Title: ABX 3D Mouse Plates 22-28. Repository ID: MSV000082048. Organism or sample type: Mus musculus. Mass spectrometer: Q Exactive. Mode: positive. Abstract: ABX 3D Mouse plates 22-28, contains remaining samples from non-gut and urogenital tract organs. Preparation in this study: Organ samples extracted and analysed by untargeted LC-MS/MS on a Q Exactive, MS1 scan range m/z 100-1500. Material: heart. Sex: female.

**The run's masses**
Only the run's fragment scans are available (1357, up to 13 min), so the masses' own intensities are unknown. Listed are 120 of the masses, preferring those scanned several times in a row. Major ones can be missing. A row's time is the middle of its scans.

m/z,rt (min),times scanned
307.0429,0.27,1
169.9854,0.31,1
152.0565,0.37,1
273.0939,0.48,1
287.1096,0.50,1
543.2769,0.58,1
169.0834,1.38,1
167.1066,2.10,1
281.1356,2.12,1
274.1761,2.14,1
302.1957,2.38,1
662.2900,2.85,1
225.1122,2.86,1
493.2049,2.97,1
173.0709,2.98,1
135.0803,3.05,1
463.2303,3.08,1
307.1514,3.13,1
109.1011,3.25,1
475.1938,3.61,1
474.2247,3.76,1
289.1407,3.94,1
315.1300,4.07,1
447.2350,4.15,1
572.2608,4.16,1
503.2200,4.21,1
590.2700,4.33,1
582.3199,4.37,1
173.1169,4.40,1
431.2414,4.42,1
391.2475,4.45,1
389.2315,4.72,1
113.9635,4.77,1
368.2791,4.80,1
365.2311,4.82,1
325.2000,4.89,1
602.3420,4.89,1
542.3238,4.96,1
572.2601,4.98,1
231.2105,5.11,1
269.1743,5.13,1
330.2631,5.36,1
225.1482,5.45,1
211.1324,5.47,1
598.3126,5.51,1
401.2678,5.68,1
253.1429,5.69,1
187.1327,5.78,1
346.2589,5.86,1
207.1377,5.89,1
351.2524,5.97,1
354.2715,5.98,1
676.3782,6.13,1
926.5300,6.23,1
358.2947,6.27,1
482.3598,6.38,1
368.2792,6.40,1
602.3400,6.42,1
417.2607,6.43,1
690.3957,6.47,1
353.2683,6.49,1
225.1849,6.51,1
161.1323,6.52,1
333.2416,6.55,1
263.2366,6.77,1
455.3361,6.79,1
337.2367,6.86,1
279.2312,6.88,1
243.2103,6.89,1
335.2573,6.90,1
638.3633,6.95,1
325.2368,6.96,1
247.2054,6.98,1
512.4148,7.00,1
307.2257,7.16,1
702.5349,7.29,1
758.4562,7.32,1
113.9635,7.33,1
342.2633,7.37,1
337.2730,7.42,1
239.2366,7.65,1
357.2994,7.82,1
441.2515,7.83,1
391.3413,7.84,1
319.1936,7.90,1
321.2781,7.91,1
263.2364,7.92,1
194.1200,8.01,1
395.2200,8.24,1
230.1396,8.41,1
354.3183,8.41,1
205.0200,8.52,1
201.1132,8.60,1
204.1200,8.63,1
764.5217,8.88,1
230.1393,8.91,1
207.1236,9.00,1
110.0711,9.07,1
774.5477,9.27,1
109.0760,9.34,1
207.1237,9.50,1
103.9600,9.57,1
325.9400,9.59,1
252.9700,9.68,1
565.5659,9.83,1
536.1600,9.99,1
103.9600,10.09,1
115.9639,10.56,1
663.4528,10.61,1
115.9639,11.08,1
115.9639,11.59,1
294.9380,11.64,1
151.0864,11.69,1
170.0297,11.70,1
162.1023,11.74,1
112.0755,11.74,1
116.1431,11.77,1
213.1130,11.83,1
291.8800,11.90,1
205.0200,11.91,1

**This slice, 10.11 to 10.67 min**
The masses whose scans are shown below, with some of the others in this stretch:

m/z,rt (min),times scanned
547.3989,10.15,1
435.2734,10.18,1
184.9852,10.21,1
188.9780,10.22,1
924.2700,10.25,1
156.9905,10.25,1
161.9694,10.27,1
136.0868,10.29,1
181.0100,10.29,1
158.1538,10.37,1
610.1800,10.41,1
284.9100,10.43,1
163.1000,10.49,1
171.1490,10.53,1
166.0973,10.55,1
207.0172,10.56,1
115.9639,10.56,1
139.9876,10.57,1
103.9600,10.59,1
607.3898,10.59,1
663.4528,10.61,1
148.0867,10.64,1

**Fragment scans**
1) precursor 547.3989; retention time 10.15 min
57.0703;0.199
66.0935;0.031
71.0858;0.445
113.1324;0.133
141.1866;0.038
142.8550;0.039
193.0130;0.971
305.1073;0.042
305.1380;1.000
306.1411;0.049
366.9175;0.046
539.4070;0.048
C33H55O6+; most likely C33H54O6 as [M+H]+. No structure assigned. Confidence 1.00. Class: Benzene and substituted derivatives.

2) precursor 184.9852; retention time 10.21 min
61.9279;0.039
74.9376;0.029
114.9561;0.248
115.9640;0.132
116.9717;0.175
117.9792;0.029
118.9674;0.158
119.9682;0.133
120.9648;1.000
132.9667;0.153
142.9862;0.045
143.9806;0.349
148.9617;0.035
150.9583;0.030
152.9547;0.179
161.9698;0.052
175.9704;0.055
Reads as inorganic or metal-containing ion. Confidence 0.80.

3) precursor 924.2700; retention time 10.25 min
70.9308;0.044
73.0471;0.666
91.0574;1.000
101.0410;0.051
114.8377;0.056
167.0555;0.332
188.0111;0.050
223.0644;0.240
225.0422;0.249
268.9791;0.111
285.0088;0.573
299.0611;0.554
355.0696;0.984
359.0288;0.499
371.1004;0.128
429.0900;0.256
Reads as siloxane background ion. Confidence 0.95.

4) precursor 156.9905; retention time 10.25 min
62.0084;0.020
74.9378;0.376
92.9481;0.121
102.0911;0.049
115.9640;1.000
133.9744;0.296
Reads as inorganic or metal-containing ion. Confidence 0.80.

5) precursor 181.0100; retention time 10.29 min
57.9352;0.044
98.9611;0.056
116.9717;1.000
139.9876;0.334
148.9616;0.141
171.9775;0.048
Reads as inorganic or metal-containing ion. Confidence 0.80.

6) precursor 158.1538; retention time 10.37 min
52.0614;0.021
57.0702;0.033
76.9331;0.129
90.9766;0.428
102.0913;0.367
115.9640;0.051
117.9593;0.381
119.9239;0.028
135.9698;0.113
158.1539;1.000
Neutral losses: C4H8 to 102.0913. C9H20NO+; most likely C9H19NO as [M+H]+. No structure assigned.

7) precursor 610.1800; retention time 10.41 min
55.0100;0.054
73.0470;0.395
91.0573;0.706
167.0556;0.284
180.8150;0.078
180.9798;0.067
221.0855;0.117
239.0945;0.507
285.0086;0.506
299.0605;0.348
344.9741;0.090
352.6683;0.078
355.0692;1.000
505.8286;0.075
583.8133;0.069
Reads as siloxane background ion. Confidence 0.95.

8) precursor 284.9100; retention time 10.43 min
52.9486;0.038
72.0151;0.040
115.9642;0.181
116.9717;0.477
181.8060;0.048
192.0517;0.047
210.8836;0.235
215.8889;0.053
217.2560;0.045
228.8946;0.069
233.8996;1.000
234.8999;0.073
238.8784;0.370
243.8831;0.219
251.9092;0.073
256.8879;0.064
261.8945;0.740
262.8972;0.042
Reads as inorganic or metal-containing ion. Confidence 0.80.

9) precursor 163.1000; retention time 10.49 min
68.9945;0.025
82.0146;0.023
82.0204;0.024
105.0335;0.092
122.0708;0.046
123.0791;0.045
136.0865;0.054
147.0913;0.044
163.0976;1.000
Formula: undetermined. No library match.

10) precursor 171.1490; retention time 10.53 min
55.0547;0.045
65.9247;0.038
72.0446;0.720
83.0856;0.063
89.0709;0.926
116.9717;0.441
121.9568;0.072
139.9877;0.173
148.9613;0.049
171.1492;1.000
[M+H]+ of C9H18N2O; best candidate, uncertain: 3-Cyclohexyl-1,1-dimethylurea, CN(C)C(=O)NC1CCCCC1. Confidence 0.57.
Structure candidates for C9H18N2O [M+H]+, most likely first: 3-Cyclohexyl-1,1-dimethylurea, CN(C)C(=O)NC1CCCCC1: 57%; none of these: 43%

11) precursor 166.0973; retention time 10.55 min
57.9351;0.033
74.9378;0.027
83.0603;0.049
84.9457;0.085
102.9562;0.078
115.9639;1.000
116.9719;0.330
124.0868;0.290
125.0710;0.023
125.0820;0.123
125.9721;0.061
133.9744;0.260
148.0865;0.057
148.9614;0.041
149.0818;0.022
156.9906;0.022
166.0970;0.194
Neutral losses: C2H2O to 124.0868. Ion formula C8H12N3O+; adduct and structure open. A better scan would help confirm this. Much of the strong signal is not assigned to this ion.

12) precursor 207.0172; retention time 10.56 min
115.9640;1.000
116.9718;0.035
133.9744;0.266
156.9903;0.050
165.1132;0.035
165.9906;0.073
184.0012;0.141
Reads as inorganic or metal-containing ion. A better scan would help confirm this. Confidence 0.78.

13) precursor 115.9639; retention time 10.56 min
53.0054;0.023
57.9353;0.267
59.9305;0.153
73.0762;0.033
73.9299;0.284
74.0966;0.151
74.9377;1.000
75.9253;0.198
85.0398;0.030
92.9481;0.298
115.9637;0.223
Reads as inorganic or metal-containing ion. Confidence 0.80.

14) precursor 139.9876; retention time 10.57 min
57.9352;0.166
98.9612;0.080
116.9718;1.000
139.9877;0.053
Reads as inorganic or metal-containing ion. Confidence 0.80.

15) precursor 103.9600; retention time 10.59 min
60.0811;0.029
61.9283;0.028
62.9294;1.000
Reads as inorganic or metal-containing ion. A better scan would help confirm this. Confidence 0.78.

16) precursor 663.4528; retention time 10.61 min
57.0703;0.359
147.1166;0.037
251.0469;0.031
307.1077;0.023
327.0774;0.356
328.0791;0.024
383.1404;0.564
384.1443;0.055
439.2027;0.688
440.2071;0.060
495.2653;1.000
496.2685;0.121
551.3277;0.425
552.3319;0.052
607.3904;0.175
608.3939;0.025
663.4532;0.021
Neutral losses: C4H8 to 607.3904. [M+H]+ of C42H63O4P, probably Tris(2,4-di-tert-butylphenyl)phosphate, CC(C)(C)c1ccc(OP(=O)(Oc2ccc(C(C)(C)C)cc2C(C)(C)C)Oc2ccc(C(C)(C)C)cc2C(C)(C)C)c(C(C)(C)C)c1. Confidence 0.81.
Structure candidates for C42H63O4P [M+H]+, most likely first: Tris(2,4-di-tert-butylphenyl)phosphate, CC(C)(C)c1ccc(OP(=O)(Oc2ccc(C(C)(C)C)cc2C(C)(C)C)Oc2ccc(C(C)(C)C)cc2C(C)(C)C)c(C(C)(C)C)c1: 81%; none of these: 19%

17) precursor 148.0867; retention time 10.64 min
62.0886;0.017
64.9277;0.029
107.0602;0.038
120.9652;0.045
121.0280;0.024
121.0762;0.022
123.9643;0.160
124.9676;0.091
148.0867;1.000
Neutral losses: HCN to 121.0762. C8H10N3+; most likely C8H9N3 as [M+H]+. No structure assigned.

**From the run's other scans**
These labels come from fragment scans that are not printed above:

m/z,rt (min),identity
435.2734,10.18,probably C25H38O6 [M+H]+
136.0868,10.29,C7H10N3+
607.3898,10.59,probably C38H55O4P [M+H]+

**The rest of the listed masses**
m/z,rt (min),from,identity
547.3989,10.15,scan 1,probably C33H54O6 [M+H]+
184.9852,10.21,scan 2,probably an inorganic or metal-containing ion
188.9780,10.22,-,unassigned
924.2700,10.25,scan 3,probably a siloxane background ion
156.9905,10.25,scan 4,probably an inorganic or metal-containing ion
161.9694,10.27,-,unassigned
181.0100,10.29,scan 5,probably an inorganic or metal-containing ion
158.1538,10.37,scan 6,probably C9H19NO [M+H]+
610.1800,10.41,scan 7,probably a siloxane background ion
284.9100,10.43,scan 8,probably an inorganic or metal-containing ion
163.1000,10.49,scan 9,unassigned
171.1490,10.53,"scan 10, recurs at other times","tentatively 3-Cyclohexyl-1,1-dimethylurea, C9H18N2O [M+H]+ (perhaps background, or a peak's tail)"
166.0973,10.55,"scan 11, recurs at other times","probably C8H12N3O+ (the spectrum may be mixed) (perhaps background, or a peak's tail)"
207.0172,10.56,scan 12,probably an inorganic or metal-containing ion
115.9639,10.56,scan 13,probably an inorganic or metal-containing ion
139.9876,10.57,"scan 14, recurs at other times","probably an inorganic or metal-containing ion (perhaps background, or a peak's tail)"
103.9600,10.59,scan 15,probably an inorganic or metal-containing ion
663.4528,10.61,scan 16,"likely Tris(2,4-di-tert-butylphenyl)phosphate, C42H63O4P [M+H]+, usually a lab contaminant"
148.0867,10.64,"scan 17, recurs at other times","probably C8H9N3 [M+H]+ (perhaps background, or a peak's tail)"